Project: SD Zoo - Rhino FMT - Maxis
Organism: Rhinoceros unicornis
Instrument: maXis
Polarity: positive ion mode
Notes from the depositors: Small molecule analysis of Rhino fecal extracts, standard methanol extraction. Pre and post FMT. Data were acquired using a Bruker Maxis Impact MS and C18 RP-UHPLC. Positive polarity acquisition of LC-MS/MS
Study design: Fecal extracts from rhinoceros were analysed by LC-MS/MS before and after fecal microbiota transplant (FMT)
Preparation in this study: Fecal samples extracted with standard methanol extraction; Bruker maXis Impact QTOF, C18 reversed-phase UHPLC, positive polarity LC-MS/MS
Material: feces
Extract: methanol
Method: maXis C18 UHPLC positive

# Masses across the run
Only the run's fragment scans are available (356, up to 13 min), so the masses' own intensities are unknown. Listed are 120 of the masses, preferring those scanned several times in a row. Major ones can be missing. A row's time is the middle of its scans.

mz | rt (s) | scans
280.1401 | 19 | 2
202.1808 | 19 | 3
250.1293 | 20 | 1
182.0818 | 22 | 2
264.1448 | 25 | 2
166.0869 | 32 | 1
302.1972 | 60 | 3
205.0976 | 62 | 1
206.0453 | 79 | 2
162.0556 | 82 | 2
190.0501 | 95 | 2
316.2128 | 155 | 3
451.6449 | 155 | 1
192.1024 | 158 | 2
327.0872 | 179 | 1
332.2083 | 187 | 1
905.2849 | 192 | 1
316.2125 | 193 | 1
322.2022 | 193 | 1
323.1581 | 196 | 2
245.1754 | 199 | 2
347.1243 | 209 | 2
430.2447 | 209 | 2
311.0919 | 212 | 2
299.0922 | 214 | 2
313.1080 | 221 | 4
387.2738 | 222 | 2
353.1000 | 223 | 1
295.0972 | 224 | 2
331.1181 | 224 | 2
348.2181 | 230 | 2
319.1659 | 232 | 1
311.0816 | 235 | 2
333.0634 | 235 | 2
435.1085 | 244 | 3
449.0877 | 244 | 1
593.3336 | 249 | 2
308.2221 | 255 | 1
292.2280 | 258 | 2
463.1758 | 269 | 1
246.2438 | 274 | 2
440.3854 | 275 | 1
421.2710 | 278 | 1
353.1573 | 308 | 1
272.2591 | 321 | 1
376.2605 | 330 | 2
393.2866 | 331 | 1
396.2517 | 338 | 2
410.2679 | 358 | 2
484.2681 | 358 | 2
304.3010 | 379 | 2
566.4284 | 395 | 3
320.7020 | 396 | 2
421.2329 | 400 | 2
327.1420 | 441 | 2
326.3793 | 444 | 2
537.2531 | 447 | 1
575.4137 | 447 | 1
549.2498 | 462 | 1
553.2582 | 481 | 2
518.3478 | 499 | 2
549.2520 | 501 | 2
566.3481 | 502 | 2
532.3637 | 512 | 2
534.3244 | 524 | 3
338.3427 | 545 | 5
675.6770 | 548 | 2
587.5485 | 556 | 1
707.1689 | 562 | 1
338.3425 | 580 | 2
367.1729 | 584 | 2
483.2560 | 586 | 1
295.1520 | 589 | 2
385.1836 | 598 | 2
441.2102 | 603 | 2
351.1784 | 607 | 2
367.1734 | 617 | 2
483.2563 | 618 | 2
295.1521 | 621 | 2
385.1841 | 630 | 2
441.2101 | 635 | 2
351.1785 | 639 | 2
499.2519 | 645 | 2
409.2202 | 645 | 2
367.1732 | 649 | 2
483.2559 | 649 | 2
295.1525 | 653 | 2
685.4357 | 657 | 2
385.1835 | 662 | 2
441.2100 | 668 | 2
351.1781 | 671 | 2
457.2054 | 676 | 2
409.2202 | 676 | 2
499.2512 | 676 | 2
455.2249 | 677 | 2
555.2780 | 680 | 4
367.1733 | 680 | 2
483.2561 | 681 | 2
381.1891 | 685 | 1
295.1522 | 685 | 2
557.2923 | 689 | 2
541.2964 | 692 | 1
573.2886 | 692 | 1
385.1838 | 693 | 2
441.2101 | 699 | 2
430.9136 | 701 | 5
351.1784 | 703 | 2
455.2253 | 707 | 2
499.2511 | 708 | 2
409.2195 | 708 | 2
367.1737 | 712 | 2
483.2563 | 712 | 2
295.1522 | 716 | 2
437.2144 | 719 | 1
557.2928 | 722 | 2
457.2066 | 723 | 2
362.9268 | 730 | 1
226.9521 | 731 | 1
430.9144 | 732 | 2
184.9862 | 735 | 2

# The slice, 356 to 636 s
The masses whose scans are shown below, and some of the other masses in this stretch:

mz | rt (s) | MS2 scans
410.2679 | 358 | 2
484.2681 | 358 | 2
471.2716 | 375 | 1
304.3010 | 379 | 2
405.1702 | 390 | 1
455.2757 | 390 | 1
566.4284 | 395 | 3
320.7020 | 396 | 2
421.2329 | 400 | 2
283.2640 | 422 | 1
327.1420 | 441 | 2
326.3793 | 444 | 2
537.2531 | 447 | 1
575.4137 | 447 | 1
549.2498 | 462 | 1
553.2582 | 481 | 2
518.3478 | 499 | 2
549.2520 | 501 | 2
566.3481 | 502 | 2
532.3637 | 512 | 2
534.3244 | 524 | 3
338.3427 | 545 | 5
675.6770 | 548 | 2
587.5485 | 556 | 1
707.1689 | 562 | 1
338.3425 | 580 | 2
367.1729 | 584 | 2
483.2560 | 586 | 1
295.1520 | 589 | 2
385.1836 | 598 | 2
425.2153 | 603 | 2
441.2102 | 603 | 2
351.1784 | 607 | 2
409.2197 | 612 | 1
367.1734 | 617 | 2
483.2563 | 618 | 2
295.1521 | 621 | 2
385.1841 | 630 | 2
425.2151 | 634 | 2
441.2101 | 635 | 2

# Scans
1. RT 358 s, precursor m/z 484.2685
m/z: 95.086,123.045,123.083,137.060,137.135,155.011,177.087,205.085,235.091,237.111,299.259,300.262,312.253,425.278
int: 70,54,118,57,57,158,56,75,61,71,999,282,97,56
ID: The ion is C21H43NO9P+. Confidence 0.99. Likely class: Glycerophospholipids.
Peak formulas, by exact mass: 95.086 C7H11+ | 123.083 C8H11O+ | 137.060 C8H9O2+ | 155.011 C3H8O5P+ | 205.085 C12H13O3+ | 299.259 C18H35O3+ | 312.253 C18H34NO3+

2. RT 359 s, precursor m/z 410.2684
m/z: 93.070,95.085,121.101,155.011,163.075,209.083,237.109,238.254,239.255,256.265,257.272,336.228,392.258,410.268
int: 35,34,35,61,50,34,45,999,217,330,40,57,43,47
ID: Lipid LPE O-14:1 (C19H40NO6P, [M+H]+); chains and positions are not fixed. Confidence 0.91.
Peak formulas, by exact mass: 155.011 C3H8O5P+ | 163.075 C10H11O2+ | 238.254 C16H32N+ | 256.265 C16H34NO+ | 336.228 C16H35NO4P+ (loss of C3H6O2) | 392.258 C19H39NO5P+ (loss of H2O) | 410.268 C19H41NO6P+ (precursor)

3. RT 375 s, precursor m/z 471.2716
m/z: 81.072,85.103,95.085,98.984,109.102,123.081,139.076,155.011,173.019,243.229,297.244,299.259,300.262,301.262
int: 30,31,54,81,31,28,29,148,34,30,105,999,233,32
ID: Lipid LPG 15:0 (C21H43O9P, [M+H]+); chains and positions are not fixed. Confidence 0.94.
Peak formulas, by exact mass: 95.085 C7H11+ | 98.984 H4O4P+ | 155.011 C3H8O5P+ | 297.244 C18H33O3+ | 299.259 C18H35O3+

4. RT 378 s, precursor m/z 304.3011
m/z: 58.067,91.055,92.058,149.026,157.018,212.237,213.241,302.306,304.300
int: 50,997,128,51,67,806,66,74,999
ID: Benzododecinium, CCCCCCCCCCCC[N+](C)(C)Cc1ccccc1 or a close isomer (C21H38N, [M]+). Confidence 0.94. Likely class: Benzene and substituted derivatives.
Peak formulas, by exact mass: 91.055 C7H7+ | 212.237 C14H30N+ (loss of C7H8) | 304.300 C21H38N+ (precursor)

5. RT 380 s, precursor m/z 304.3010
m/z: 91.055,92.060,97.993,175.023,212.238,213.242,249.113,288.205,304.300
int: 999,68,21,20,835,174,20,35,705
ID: Benzododecinium, CCCCCCCCCCCC[N+](C)(C)Cc1ccccc1 or a close isomer (C21H38N, [M]+). Confidence 0.96. Likely class: Benzene and substituted derivatives.
Peak formulas, by exact mass: 91.055 C7H7+ | 212.238 C14H30N+ (loss of C7H8) | 304.300 C21H38N+ (precursor)

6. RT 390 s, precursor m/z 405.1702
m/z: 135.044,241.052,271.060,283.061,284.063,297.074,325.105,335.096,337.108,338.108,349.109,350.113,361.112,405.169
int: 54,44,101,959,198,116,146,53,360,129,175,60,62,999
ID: Ion C25H25O5+, likely [M+H]+ of C25H24O5; structure open. Confidence 0.70. Likely class: Isoflavonoids.
Peak formulas, by exact mass: 135.044 C8H7O2+ | 241.052 C14H9O4+ | 271.060 C15H11O5+ | 283.061 C16H11O5+ | 325.105 C19H17O5+ (loss of C6H8) | 335.096 C20H15O5+ (loss of C5H10) | 337.108 C20H17O5+ (loss of C5H8) | 349.109 C21H17O5+ (loss of C4H8) | 361.112 C22H17O5+ (loss of C3H8) | 405.169 C25H25O5+ (precursor)

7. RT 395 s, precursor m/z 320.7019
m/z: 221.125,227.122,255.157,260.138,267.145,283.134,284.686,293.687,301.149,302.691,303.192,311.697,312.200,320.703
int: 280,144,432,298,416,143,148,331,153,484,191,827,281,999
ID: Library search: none. No formula scored well. Mass differences fit H2O to 302.691.

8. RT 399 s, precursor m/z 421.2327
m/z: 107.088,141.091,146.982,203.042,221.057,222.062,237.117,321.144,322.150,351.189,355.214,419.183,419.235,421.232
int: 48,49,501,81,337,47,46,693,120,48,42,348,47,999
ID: Ion C18H39NaO7P+, likely [M+Na]+ of C18H39O7P; structure open. Confidence 0.95. Likely class: Organic phosphoric acids and derivatives.
Peak formulas, by exact mass: 107.088 C8H11+ | 146.982 C2H5NaO4P+ | 321.144 C12H27NaO6P+ | 351.189 C14H33NaO6P+ (loss of C4H6O) | 421.232 C18H39NaO7P+ (precursor)
Ranked candidates for C18H39O7P [M+Na]+: Tri(butoxyethyl)phosphate, CCCCOCCOP(=O)(OCCOCCCC)OCCOCCCC: 16% | none of these: 84%

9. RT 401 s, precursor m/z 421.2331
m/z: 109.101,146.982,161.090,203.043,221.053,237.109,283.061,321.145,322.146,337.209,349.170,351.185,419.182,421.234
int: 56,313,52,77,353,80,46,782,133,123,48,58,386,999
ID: Ion C18H39NaO7P+, likely [M+Na]+ of C18H39O7P; structure open. Confidence 0.91. Likely class: Organic phosphoric acids and derivatives.
Peak formulas, by exact mass: 146.982 C2H5NaO4P+ | 321.145 C12H27NaO6P+ | 421.234 C18H39NaO7P+ (precursor)
Ranked candidates for C18H39O7P [M+Na]+: Tri(butoxyethyl)phosphate, CCCCOCCOP(=O)(OCCOCCCC)OCCOCCCC: 16% | none of these: 84%

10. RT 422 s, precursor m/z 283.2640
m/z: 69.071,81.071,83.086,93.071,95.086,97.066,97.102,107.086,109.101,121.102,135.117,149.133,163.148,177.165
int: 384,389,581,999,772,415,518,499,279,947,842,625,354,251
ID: Ion C18H35O2+, likely [M+H]+ of C18H34O2; structure open. Confidence 0.86. Likely class: Fatty Acyls.
Peak formulas, by exact mass: 69.071 C5H9+ | 81.071 C6H9+ | 83.086 C6H11+ | 93.071 C7H9+ | 95.086 C7H11+ | 97.066 C6H9O+ | 97.102 C7H13+ | 107.086 C8H11+ | 109.101 C8H13+ | 121.102 C9H13+ | 135.117 C10H15+ | 149.133 C11H17+

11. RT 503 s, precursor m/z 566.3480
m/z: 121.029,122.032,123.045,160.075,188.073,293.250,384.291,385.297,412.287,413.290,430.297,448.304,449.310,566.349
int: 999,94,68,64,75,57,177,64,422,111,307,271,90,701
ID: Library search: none. Tentative formulas, best first: C34H48NO6+ 0.73; C29H48N3O8+ 0.14. Assuming C34H48NO6+: fragment formulas: 430.297 C26H40NO4+, 412.287 C26H38NO3+, 384.291 C25H38NO2+, 293.250 C19H33O2+, 188.073 C11H10NO2+, 160.075 C10H10NO+, 121.029 C7H5O2+.

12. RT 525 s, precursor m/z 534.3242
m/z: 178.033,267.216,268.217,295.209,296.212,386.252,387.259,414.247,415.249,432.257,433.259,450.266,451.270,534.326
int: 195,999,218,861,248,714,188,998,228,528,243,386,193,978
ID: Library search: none. Tentative formulas, best first: C28H49NNaO5S+ 0.20.

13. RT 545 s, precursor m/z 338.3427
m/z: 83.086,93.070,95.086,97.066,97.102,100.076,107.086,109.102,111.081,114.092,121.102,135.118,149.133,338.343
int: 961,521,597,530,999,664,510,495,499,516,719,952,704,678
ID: FA 22:1 amide, C22H43NO, [M+H]+ (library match). (fatty acid amide).
Peak formulas, by exact mass: 83.086 C6H11+ | 93.070 C7H9+ | 95.086 C7H11+ | 97.066 C6H9O+ | 97.102 C7H13+ | 100.076 C5H10NO+ | 107.086 C8H11+ | 109.102 C8H13+ | 111.081 C7H11O+ | 114.092 C6H12NO+ | 121.102 C9H13+ | 135.118 C10H15+ | 149.133 C11H17+ | 338.343 C22H44NO+ (precursor)

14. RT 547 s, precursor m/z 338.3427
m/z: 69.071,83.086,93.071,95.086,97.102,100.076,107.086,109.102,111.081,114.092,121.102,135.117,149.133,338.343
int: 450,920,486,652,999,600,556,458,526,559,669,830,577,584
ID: [M+H]+ of FA 22:1 amide, C22H43NO; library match, given at the level the spectrum supports. (fatty acid amide).
Peak formulas, by exact mass: 69.071 C5H9+ | 83.086 C6H11+ | 93.071 C7H9+ | 95.086 C7H11+ | 97.102 C7H13+ | 100.076 C5H10NO+ | 107.086 C8H11+ | 109.102 C8H13+ | 111.081 C7H11O+ | 114.092 C6H12NO+ | 121.102 C9H13+ | 135.117 C10H15+ | 149.133 C11H17+ | 338.343 C22H44NO+ (precursor)

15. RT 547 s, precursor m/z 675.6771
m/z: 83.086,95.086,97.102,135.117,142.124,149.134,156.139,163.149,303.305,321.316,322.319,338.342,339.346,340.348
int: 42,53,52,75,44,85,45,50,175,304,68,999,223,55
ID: Comes out with scan 13, and together they fit one molecule, C22H43NO, as [M+H]+ there and [2M+H]+ here. The ion is then C44H87N2O2+.
Peak formulas, by exact mass: 83.086 C6H11+ | 95.086 C7H11+ | 97.102 C7H13+ | 135.117 C10H15+ | 142.124 C8H16NO+ | 149.134 C11H17+ | 156.139 C9H18NO+ | 163.149 C12H19+ | 321.316 C22H41O+ | 338.342 C22H44NO+

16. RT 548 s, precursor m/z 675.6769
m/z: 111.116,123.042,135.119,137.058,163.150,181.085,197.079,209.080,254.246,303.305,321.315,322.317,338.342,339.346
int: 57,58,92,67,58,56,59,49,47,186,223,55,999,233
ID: Elutes with scan 13, and together they fit one molecule, C22H43NO, as [M+H]+ there and [2M+H]+ here. The ion is then C44H87N2O2+.
Peak formulas, by exact mass: 135.119 C10H15+ | 163.150 C12H19+ | 321.315 C22H41O+ | 338.342 C22H44NO+

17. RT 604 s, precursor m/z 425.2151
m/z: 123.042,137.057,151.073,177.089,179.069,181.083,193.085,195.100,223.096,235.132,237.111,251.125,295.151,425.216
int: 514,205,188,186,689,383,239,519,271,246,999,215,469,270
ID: Ion C20H34NaO8+, likely [M+Na]+ of C20H34O8; structure open. Confidence 0.91.
Peak formulas, by exact mass: 137.057 C6H10NaO2+ | 151.073 C7H12NaO2+ | 177.089 C9H14NaO2+ | 179.069 C8H12NaO3+ | 181.083 C8H14NaO3+ | 193.085 C9H14NaO3+ | 195.100 C9H16NaO3+ | 251.125 C12H20NaO4+ | 295.151 C14H24NaO5+ | 425.216 C20H34NaO8+ (precursor)

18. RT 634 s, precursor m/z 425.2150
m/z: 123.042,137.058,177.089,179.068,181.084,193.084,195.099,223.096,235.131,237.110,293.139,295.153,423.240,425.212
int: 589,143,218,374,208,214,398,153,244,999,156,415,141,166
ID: Ion C20H34NaO8+, likely [M+Na]+ of C20H34O8; structure open. Confidence 0.91.
Peak formulas, by exact mass: 137.058 C6H10NaO2+ | 177.089 C9H14NaO2+ | 179.068 C8H12NaO3+ | 181.084 C8H14NaO3+ | 193.084 C9H14NaO3+ | 195.099 C9H16NaO3+ | 235.131 C12H20NaO3+ | 293.139 C14H22NaO5+ | 425.212 C20H34NaO8+ (precursor)

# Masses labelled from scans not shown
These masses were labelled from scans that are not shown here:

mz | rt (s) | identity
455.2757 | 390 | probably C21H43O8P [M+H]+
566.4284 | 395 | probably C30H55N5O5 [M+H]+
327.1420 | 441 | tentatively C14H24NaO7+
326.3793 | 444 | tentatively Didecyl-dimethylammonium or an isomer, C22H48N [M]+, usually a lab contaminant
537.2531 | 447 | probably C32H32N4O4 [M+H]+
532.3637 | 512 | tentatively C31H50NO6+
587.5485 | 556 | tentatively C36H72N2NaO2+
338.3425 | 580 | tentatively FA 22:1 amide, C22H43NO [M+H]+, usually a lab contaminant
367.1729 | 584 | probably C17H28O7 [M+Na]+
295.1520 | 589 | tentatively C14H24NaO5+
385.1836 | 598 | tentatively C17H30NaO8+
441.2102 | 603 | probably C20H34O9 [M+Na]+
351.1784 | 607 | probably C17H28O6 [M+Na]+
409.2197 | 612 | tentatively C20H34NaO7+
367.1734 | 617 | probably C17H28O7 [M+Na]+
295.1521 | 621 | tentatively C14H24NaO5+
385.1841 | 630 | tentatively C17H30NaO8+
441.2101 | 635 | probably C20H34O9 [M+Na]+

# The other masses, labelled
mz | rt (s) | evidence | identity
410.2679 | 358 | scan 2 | LPE O-14:1, C19H40NO6P [M+H]+
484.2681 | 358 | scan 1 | C21H43NO9P+
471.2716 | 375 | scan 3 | LPG 15:0, C21H43O9P [M+H]+
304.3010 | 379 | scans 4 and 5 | Benzododecinium or an isomer, C21H38N [M]+, usually a lab contaminant
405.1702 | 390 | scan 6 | probably C25H24O5 [M+H]+
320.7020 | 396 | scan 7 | no label
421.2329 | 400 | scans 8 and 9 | probably C18H39O7P [M+Na]+
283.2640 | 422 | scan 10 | probably C18H34O2 [M+H]+
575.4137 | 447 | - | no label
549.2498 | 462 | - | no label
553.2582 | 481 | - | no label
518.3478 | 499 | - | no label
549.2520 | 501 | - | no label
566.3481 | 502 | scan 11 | no label
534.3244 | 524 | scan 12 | no label
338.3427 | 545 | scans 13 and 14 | putatively FA 22:1 amide, C22H43NO [M+H]+, usually a lab contaminant
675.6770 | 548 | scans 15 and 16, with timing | probably [2M+H]+ of the molecule that gives 338.3427 (putatively FA 22:1 amide), usually a lab contaminant
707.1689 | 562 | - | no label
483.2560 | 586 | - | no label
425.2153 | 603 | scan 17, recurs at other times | probably C20H34O8 [M+Na]+ (perhaps background, or a peak's tail)
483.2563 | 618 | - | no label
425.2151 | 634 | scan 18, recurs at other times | probably C20H34O8 [M+Na]+ (perhaps background, or a peak's tail)

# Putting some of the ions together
- At 545 s, 2 masses probably come from one molecule, putatively FA 22:1 amide (C22H43NO), usually a lab contaminant: 338.3427 [M+H]+ and 675.6770 [2M+H]+.